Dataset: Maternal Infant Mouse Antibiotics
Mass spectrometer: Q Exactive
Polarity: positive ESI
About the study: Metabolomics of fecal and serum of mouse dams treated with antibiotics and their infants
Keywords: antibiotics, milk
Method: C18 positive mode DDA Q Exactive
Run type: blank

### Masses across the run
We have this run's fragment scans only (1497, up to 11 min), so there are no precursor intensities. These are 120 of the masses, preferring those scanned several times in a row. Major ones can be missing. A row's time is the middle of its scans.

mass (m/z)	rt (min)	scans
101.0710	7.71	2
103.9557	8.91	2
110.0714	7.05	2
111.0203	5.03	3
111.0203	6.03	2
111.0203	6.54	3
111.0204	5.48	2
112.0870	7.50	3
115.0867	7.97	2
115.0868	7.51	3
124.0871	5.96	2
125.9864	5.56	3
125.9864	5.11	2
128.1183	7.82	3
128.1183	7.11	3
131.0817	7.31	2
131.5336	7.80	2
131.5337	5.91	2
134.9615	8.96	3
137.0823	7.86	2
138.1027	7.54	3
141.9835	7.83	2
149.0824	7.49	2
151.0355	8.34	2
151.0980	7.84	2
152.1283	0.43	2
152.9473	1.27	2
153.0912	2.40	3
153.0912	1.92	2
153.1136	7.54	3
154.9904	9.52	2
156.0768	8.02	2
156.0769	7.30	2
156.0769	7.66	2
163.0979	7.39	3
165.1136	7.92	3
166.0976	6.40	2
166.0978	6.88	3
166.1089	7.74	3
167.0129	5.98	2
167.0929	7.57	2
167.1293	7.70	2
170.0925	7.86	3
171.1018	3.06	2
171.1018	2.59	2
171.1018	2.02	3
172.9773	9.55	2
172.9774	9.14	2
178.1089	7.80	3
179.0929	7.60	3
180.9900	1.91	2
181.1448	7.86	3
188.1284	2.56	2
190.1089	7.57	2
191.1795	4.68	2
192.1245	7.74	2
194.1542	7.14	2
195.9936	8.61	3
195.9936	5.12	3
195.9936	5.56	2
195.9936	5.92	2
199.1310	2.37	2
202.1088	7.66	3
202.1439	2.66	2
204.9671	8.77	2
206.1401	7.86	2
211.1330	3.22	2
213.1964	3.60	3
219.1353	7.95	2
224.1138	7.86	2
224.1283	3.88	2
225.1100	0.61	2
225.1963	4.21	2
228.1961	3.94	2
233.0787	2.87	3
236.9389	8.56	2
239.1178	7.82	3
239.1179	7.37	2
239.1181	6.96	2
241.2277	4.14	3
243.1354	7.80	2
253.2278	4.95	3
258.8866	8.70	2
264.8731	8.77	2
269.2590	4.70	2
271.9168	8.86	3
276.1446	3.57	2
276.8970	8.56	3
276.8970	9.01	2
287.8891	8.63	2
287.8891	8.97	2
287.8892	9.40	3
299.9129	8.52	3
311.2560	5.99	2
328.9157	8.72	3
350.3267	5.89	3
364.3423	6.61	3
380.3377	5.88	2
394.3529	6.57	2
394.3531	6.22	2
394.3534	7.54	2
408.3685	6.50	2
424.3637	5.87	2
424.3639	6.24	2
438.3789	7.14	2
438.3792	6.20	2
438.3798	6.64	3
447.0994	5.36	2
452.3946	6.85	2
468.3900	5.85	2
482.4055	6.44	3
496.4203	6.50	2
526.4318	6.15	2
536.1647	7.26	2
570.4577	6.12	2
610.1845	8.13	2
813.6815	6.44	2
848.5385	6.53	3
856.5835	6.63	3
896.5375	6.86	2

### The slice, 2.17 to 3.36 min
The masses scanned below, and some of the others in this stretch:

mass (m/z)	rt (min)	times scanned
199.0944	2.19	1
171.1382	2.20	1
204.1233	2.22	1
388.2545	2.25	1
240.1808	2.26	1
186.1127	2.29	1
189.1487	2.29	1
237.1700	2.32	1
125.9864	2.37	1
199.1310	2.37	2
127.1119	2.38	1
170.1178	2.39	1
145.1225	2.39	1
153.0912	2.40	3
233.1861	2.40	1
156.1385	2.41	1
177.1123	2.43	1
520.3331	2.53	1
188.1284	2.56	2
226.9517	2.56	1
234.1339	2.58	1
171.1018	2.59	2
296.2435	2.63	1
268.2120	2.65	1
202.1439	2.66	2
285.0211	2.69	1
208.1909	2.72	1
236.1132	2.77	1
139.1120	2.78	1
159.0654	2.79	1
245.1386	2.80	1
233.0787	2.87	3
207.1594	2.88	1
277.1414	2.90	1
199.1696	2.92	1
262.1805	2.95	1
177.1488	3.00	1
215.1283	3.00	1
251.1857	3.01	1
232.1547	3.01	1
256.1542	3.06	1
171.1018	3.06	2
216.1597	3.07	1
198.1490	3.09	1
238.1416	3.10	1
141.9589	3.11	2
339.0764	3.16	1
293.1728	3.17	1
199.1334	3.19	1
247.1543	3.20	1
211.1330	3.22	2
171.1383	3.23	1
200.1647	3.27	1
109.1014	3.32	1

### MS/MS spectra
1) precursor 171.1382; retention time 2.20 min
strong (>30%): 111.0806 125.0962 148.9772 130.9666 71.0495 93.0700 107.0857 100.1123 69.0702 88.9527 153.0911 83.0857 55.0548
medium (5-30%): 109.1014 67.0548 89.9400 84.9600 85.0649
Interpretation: Ion C10H19O2+, likely [M+H]+ of C10H18O2; structure open.
Peak formulas, by exact mass:
125.0962 = C8H13O+ (loss of C2H6O)
111.0806 = C7H11O+ (loss of C3H8O)
109.1014 = C8H13+ (loss of C2H6O2)
107.0857 = C8H11+
93.0700 = C7H9+
85.0649 = C5H9O+ (loss of C5H10O)
83.0857 = C6H11+ (loss of C4H8O2)
71.0495 = C4H7O+ (loss of C6H12O)
69.0702 = C5H9+ (loss of C5H10O2)
67.0548 = C5H7+ (loss of C5H12O2)
55.0548 = C4H7+ (loss of C6H12O2)

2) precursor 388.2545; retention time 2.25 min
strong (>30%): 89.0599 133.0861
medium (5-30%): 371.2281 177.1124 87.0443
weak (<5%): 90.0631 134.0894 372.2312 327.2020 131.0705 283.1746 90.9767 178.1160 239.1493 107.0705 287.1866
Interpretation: Octaethylene glycol, OCCOCCOCCOCCOCCOCCOCCOCCO; C16H34O9, [M+NH4]+. No standard was run.
Possible structures for C16H34O9 [M+NH4]+ (probability):
Octaethylene glycol, OCCOCCOCCOCCOCCOCCOCCOCCO, p=0.90
something else, p=0.10
Peak formulas, by exact mass:
371.2281 = C16H35O9+ (loss of NH3)
177.1124 = C8H17O4+ (piece *CCOCCOCCOCCO)
133.0861 = C6H13O3+ (piece *CCOCCOCCO)
89.0599 = C4H9O2+ (piece *CCOCCO)
87.0443 = C4H7O2+

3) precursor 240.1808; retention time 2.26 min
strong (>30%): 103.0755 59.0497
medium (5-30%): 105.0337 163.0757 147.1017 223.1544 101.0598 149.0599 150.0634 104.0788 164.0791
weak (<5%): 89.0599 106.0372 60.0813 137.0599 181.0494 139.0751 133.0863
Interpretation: Tetraglyme, COCCOCCOCCOCCOC; C10H22O5, [M+NH4]+. No standard was run. Likely class: Organooxygen compounds.
Possible structures for C10H22O5 [M+NH4]+ (probability):
Tetraglyme, COCCOCCOCCOCCOC, p=0.95
something else, p=0.05
Peak formulas, by exact mass:
223.1544 = C10H23O5+ (loss of NH3)
147.1017 = C7H15O3+ (piece *CCOCCOCCOC)
103.0755 = C5H11O2+ (piece *CCOCCOC)
101.0598 = C5H9O2+
89.0599 = C4H9O2+ (piece *COCCOC)
59.0497 = C3H7O+

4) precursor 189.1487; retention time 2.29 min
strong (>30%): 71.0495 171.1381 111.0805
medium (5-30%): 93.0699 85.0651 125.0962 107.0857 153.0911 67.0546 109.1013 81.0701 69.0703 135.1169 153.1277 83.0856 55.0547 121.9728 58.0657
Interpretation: Ion C10H21O3+, likely [M+H]+ of C10H20O3; structure open.
Possible structures for C10H20O3 [M+H]+ (probability):
10-Hydroxydecanoic acid, O=C(O)CCCCCCCCCO, p=0.06
2,6-Dimethyl-7-octene-2,3,6-triol, C=CC(C)(O)CCC(O)C(C)(C)O, p=0.04
something else, p=0.90
Peak formulas, by exact mass:
171.1381 = C10H19O2+ (loss of H2O)
153.1277 = C10H17O+ (loss of 2 H2O)
135.1169 = C10H15+ (loss of 3 H2O)
125.0962 = C8H13O+
111.0805 = C7H11O+
109.1013 = C8H13+
107.0857 = C8H11+
93.0699 = C7H9+
85.0651 = C5H9O+ (loss of C5H12O2)
83.0856 = C6H11+ (loss of C4H10O3)
81.0701 = C6H9+
71.0495 = C4H7O+ (loss of C6H14O2)
69.0703 = C5H9+ (loss of C5H12O3)
67.0546 = C5H7+
55.0547 = C4H7+ (loss of C6H14O3)

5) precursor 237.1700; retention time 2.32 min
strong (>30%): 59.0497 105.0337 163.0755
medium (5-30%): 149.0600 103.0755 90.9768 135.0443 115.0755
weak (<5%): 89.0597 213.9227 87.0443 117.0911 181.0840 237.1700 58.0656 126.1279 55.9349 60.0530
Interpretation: Ion C11H25O5+, likely [M+H]+ of C11H24O5; structure open.
Possible structures for C11H24O5 [M+H]+ (probability):
COCCOCCCOCCOCCOC (in silico), p=0.09
COCCOCCOCCCOCCCO (in silico), p=0.03
OCCCOCCCOCCOCCCO (in silico), p=0.03
something else, p=0.85
Peak formulas, by exact mass:
237.1700 = C11H25O5+ precursor
115.0755 = C6H11O2+
103.0755 = C5H11O2+ (loss of C6H14O3)
89.0597 = C4H9O2+ (loss of C7H16O3)
87.0443 = C4H7O2+
59.0497 = C3H7O+ (loss of C8H18O4)

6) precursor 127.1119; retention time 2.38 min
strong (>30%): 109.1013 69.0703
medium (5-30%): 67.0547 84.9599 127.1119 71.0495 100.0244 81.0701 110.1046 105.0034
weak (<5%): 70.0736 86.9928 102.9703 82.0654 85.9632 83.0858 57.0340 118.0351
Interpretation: The ion is C8H15O+.
Possible structures for C8H14O [M+H]+ (probability):
sulcatone, CC(=O)CCC=C(C)C, p=0.32
5-Octen-2-one, CCC=CCCC(C)=O, p=0.05
5-Methyl-5-hepten-2-one, CC=C(C)CCC(C)=O, p=0.05
something else, p=0.58
Peak formulas, by exact mass:
127.1119 = C8H15O+ precursor
109.1013 = C8H13+ (loss of H2O)
81.0701 = C6H9+ (loss of C2H6O)
71.0495 = C4H7O+ (loss of C4H8)
69.0703 = C5H9+ (loss of C3H6O)
67.0547 = C5H7+ (loss of C3H8O)

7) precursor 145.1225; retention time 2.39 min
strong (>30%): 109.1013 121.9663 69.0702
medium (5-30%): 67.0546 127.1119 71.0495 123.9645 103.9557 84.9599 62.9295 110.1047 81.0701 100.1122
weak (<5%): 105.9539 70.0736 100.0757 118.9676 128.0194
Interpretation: Ion C8H17O2+, likely [M+H]+ of C8H16O2; structure open.
Peak formulas, by exact mass:
127.1119 = C8H15O+ (loss of H2O)
109.1013 = C8H13+ (loss of 2 H2O)
81.0701 = C6H9+
71.0495 = C4H7O+ (loss of C4H10O)
69.0702 = C5H9+ (loss of C3H8O2)
67.0546 = C5H7+

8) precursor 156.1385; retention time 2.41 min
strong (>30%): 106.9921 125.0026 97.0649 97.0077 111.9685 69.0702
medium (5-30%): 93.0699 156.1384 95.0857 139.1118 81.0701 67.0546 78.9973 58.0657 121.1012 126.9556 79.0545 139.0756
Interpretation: The ion is C9H18NO+. Some main peaks are unassigned, so the spectrum may be mixed.

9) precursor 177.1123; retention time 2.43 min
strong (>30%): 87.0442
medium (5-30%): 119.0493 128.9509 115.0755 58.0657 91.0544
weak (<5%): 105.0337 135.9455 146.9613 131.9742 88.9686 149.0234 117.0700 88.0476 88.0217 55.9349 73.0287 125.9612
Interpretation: Ion C8H17O4+, likely [M+H]+ of C8H16O4; structure open.
Possible structures for C8H16O4 [M+H]+ (probability):
2-(2-ethoxyethoxy)ethyl acetate, CCOCCOCCOC(C)=O, p=0.13
something else, p=0.87
Peak formulas, by exact mass:
115.0755 = C6H11O2+ (loss of C2H6O2)
91.0544 = C7H7+
87.0442 = C4H7O2+ (loss of C4H10O2)

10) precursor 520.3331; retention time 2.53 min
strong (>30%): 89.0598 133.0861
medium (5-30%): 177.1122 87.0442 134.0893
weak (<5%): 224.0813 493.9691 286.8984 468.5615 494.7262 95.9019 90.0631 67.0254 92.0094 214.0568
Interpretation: Neutral formula C22H46O12 ([M+NH4]+); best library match undecaethylene glycol, SMILES OCCOCCOCCOCCOCCOCCOCCOCCOCCOCCOCCO.
Peak formulas, by exact mass:
177.1122 = C8H17O4+ (piece *CCOCCOCCOCCO)
133.0861 = C6H13O3+ (piece *CCOCCOCCO)
89.0598 = C4H9O2+ (piece *CCOCCO)
87.0442 = C4H7O2+

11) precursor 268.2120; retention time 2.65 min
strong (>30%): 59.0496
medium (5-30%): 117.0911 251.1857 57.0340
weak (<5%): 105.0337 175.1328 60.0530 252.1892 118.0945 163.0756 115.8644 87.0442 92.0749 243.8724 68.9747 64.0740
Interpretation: Ion C12H30NO5+, likely [M+NH4]+ of C12H26O5; structure open.
Possible structures for C12H26O5 [M+NH4]+ (probability):
3-[3-[3-(3-hydroxypropoxy)propoxy]propoxy]propan-1-ol, OCCCOCCCOCCCOCCCO, p=0.48
Tetrapropylene glycol, CC(O)COC(C)COC(C)COC(C)CO, p=0.23
something else, p=0.29
Peak formulas, by exact mass:
251.1857 = C12H27O5+ (loss of NH3)
117.0911 = C6H13O2+
59.0496 = C3H7O+
57.0340 = C3H5O+

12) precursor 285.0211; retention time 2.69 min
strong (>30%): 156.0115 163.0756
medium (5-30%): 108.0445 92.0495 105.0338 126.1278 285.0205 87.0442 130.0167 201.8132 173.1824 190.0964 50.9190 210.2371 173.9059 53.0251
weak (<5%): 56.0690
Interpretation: [M+H]+ of C10H9ClN4O2S; probably Sulfaclozine, Nc1ccc(S(=O)(=O)Nc2cncc(Cl)n2)cc1 or a near isomer. A better scan would help confirm this.
Peak formulas, by exact mass:
285.0205 = C10H10ClN4O2S+ precursor
156.0115 = C6H6NO2S+ (loss of C4H4ClN3)
130.0167 = C4H5ClN3+ (loss of C6H5NO2S)
108.0445 = C6H6NO+ (loss of C4H4ClN3OS)
105.0338 = C7H5O+ (loss of C3H5ClN4OS)
92.0495 = C6H6N+ (loss of C4H4ClN3O2S)
87.0442 = C4H7O2+ (loss of C6H3ClN4S)

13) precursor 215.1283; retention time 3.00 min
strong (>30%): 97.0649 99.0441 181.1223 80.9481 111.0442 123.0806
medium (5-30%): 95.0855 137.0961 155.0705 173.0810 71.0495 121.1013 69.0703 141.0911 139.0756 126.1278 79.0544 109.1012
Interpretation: Ion formula probably C11H19O4+.
Peak formulas, by exact mass:
173.0810 = C8H13O4+ (loss of C3H6)
155.0705 = C8H11O3+ (loss of C3H8O)
141.0911 = C8H13O2+ (loss of C3H6O2)
139.0756 = C8H11O2+ (loss of C3H8O2)
137.0961 = C9H13O+ (loss of C2H6O3)
123.0806 = C8H11O+ (loss of C3H8O3)
121.1013 = C9H13+ (loss of C2H6O4)
111.0442 = C6H7O2+ (loss of C5H12O2)
109.1012 = C8H13+ (loss of C3H6O4)
99.0441 = C5H7O2+ (loss of C6H12O2)
97.0649 = C6H9O+ (loss of C5H10O3)
95.0855 = C7H11+ (loss of C4H8O4)
79.0544 = C6H7+ (loss of C5H12O4)
71.0495 = C4H7O+ (loss of C7H12O3)
69.0703 = C5H9+ (loss of C6H10O4)

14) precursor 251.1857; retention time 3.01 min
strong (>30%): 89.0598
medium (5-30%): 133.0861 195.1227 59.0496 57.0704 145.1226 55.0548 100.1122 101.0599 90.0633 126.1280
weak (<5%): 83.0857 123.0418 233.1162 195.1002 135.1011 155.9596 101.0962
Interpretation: [M+H]+ of C12H26O5. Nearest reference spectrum Tetraethyleneglycol monobutyl ether, CCCCOCCOCCOCCOCCO; the fit is partial, so an isomer is as likely.
Peak formulas, by exact mass:
195.1227 = C8H19O5+ (loss of C4H8)
145.1226 = C8H17O2+ (loss of C4H10O3)
133.0861 = C6H13O3+ (loss of C6H14O2)
101.0962 = C6H13O+ (loss of C6H14O4)
89.0598 = C4H9O2+ (loss of C8H18O3)
83.0857 = C6H11+
59.0496 = C3H7O+ (loss of C9H20O4)
57.0704 = C4H9+ (loss of C8H18O5)
55.0548 = C4H7+

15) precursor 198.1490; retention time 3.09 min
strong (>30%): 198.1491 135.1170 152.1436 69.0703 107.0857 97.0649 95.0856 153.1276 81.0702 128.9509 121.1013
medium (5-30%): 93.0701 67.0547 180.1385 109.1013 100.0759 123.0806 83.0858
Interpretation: Ion formula probably C11H20NO2+.
Peak formulas, by exact mass:
198.1491 = C11H20NO2+ precursor
180.1385 = C11H18NO+ (loss of H2O)
153.1276 = C10H17O+ (loss of CH3NO)
152.1436 = C10H18N+ (loss of CH2O2)
135.1170 = C10H15+ (loss of CH5NO2)
123.0806 = C8H11O+ (loss of C3H9NO)
121.1013 = C9H13+ (loss of C2H7NO2)
109.1013 = C8H13+ (loss of C3H7NO2)
107.0857 = C8H11+ (loss of C3H9NO2)
100.0759 = C5H10NO+ (loss of C6H10O)
97.0649 = C6H9O+ (loss of C5H11NO)
95.0856 = C7H11+ (loss of C4H9NO2)
93.0701 = C7H9+ (loss of C4H11NO2)
83.0858 = C6H11+ (loss of C5H9NO2)
81.0702 = C6H9+ (loss of C5H11NO2)
69.0703 = C5H9+ (loss of C6H11NO2)
67.0547 = C5H7+ (loss of C6H13NO2)

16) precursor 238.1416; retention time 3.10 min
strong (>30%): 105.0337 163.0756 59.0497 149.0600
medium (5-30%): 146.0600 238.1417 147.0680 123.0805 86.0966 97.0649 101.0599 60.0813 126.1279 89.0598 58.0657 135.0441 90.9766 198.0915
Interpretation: The ion is C11H21NNaO3+. Another ion of the same compound would help confirm this.
Peak formulas, by exact mass:
238.1417 = C11H21NNaO3+ precursor
126.1279 = C8H16N+ (loss of C3H5NaO3)
123.0805 = C8H11O+
105.0337 = C7H5O+
101.0599 = C5H9O2+ (loss of C6H12NNaO)
97.0649 = C6H9O+ (loss of C5H12NNaO2)
86.0966 = C5H12N+ (loss of C6H9NaO3)
60.0813 = C3H10N+ (loss of C8H11NaO3)
59.0497 = C3H7O+ (loss of C8H14NNaO2)
58.0657 = C3H8N+ (loss of C8H13NaO3)

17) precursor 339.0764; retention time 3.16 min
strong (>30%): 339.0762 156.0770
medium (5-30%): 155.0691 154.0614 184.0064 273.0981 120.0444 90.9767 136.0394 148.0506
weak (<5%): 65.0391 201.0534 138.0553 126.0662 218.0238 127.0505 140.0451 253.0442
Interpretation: Ion C13H15N4O5S+, likely [M+H]+ of C13H14N4O5S; structure open.
Possible structures for C13H14N4O5S [M+H]+ (probability):
COc1cc(NS(=O)(=O)c2ccc(NC=O)cc2)nc(OC)n1, p=0.49
COc1cc(OC)nc(NS(=O)(=O)c2ccc(NC=O)cc2)n1 (in silico), p=0.06
something else, p=0.45
Peak formulas, by exact mass:
339.0762 = C13H15N4O5S+ precursor
273.0981 = C13H13N4O3+ (loss of H2O2S)
218.0238 = C6H8N3O4S+ (loss of C7H7NO)
184.0064 = C7H6NO3S+ (loss of C6H9N3O2)
156.0770 = C6H10N3O2+ (loss of C7H5NO3S)
155.0691 = C6H9N3O2+•
154.0614 = C6H8N3O2+ (loss of C7H7NO3S)
148.0506 = C7H6N3O+ (loss of C6H9NO4S)
140.0451 = C5H6N3O2+ (loss of C8H9NO3S)
138.0553 = C7H8NO2+
136.0394 = C7H6NO2+
127.0505 = C5H7N2O2+
126.0662 = C5H8N3O+
120.0444 = C7H6NO+
65.0391 = C5H5+

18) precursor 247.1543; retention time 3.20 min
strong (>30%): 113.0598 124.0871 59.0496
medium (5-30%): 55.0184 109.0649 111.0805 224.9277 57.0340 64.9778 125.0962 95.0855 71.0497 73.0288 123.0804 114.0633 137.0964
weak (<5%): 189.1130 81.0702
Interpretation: Ion C12H23O5+, likely [M+H]+ of C12H22O5; structure open.
Peak formulas, by exact mass:
189.1130 = C9H17O4+ (loss of C3H6O)
137.0964 = C9H13O+
125.0962 = C8H13O+ (loss of C4H10O4)
123.0804 = C8H11O+
113.0598 = C6H9O2+ (loss of C6H14O3)
111.0805 = C7H11O+ (loss of C5H12O4)
109.0649 = C7H9O+
95.0855 = C7H11+ (loss of C5H12O5)
81.0702 = C6H9+ (loss of C6H14O5)
73.0288 = C3H5O2+ (loss of C9H18O3)
71.0497 = C4H7O+ (loss of C8H16O4)
59.0496 = C3H7O+ (loss of C9H16O4)
57.0340 = C3H5O+ (loss of C9H18O4)
55.0184 = C3H3O+ (loss of C9H20O4)

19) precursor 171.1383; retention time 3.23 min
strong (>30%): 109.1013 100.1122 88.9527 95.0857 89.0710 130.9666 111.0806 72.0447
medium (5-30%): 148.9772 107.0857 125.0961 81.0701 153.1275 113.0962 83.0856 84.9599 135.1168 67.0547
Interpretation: Ion C10H19O2+, likely [M+H]+ of C10H18O2; structure open.
Peak formulas, by exact mass:
153.1275 = C10H17O+ (loss of H2O)
135.1168 = C10H15+ (loss of 2 H2O)
125.0961 = C8H13O+ (loss of C2H6O)
113.0962 = C7H13O+ (loss of C3H6O)
111.0806 = C7H11O+ (loss of C3H8O)
109.1013 = C8H13+ (loss of C2H6O2)
107.0857 = C8H11+
95.0857 = C7H11+ (loss of C3H8O2)
83.0856 = C6H11+ (loss of C4H8O2)
81.0701 = C6H9+ (loss of C4H10O2)
67.0547 = C5H7+ (loss of C5H12O2)

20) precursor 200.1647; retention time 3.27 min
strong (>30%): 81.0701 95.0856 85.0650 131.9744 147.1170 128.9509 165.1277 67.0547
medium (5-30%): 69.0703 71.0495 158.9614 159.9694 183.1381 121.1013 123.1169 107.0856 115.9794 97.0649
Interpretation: The ion is C11H22NO2+.
Peak formulas, by exact mass:
183.1381 = C11H19O2+ (loss of NH3)
165.1277 = C11H17O+ (loss of H2O + NH3)
147.1170 = C11H15+ (loss of 2 H2O + NH3)
123.1169 = C9H15+ (loss of C2H7NO2)
121.1013 = C9H13+
107.0856 = C8H11+
97.0649 = C6H9O+ (loss of C5H13NO)
95.0856 = C7H11+ (loss of C4H11NO2)
85.0650 = C5H9O+ (loss of C6H13NO)
81.0701 = C6H9+ (loss of C5H13NO2)
71.0495 = C4H7O+ (loss of C7H15NO)
69.0703 = C5H9+ (loss of C6H13NO2)
67.0547 = C5H7+ (loss of C6H15NO2)

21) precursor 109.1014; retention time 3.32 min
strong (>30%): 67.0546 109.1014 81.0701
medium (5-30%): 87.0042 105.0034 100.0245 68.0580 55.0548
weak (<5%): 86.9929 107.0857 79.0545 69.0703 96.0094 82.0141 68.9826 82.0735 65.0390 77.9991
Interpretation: The ion is C8H13+.
Peak formulas, by exact mass:
109.1014 = C8H13+ precursor
81.0701 = C6H9+ (loss of C2H4)
67.0546 = C5H7+ (loss of C3H6)
55.0548 = C4H7+ (loss of C4H6)

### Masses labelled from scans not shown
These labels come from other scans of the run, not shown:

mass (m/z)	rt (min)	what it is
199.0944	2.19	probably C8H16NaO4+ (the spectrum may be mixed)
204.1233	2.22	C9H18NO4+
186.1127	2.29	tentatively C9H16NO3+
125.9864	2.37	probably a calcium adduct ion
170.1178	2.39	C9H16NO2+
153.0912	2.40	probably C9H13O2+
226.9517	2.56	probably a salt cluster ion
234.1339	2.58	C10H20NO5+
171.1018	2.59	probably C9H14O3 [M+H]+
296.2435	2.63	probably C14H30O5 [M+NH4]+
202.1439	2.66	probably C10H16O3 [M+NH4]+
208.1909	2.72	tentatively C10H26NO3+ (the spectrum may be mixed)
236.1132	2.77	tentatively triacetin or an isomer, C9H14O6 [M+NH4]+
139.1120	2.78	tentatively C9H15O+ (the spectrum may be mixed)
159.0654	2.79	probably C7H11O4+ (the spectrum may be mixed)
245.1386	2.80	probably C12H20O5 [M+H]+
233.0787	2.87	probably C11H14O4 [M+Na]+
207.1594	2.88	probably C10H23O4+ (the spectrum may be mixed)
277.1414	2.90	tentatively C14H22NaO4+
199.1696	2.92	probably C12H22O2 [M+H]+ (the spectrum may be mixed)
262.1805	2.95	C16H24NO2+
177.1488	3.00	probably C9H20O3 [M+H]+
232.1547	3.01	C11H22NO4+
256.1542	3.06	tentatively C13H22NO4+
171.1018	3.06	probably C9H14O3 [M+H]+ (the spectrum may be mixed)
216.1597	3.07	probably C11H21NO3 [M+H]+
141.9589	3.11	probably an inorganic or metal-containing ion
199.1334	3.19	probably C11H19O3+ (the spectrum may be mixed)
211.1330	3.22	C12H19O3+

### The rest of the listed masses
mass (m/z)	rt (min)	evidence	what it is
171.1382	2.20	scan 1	probably C10H18O2 [M+H]+
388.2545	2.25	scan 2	Octaethylene glycol, C16H34O9 [M+NH4]+, usually a lab contaminant
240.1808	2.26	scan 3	Tetraglyme, C10H22O5 [M+NH4]+, usually a lab contaminant
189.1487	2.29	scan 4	probably C10H20O3 [M+H]+
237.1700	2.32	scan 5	probably C11H24O5 [M+H]+
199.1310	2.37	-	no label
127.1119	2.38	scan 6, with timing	probably [M+H-H2O]+ of the molecule that gives 145.1225 (C8H16O2)
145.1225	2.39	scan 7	probably C8H16O2 [M+H]+
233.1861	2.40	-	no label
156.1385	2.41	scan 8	probably C9H18NO+ (the spectrum may be mixed)
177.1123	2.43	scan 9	probably C8H16O4 [M+H]+
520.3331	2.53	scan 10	putatively undecaethylene glycol, C22H46O12 [M+NH4]+, usually a lab contaminant
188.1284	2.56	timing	probably [M+NH4]+ of the molecule that gives 171.1018 (C9H14O3)
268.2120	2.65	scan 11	probably C12H26O5 [M+NH4]+
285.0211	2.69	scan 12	likely Sulfaclozine or an isomer, C10H9ClN4O2S [M+H]+, often an added standard
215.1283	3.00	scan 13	tentatively C11H19O4+
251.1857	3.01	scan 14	tentatively Tetraethyleneglycol monobutyl ether or an isomer, C12H26O5 [M+H]+, usually a lab contaminant
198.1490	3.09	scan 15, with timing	probably [M+H-H2O]+ of the molecule that gives 216.1597 (C11H21NO3)
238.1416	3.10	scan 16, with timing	probably [M+Na]+ of the molecule that gives 216.1597 (C11H21NO3)
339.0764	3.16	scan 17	probably C13H14N4O5S [M+H]+
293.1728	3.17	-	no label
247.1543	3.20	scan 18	probably C12H22O5 [M+H]+
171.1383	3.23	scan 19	probably C10H18O2 [M+H]+
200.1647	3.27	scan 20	C11H22NO2+
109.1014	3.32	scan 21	C8H13+

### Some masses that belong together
- At 2.39 min, 2 masses probably come from one molecule, C8H16O2: 145.1225 [M+H]+ and 127.1119 [M+H-H2O]+.
- At 2.59 min, 2 masses probably come from one molecule, C9H14O3: 171.1018 [M+H]+ and 188.1284 [M+NH4]+.
- At 3.07 min, 3 masses probably come from one molecule, C11H21NO3: 216.1597 [M+H]+, 238.1416 [M+Na]+ and 198.1490 [M+H-H2O]+.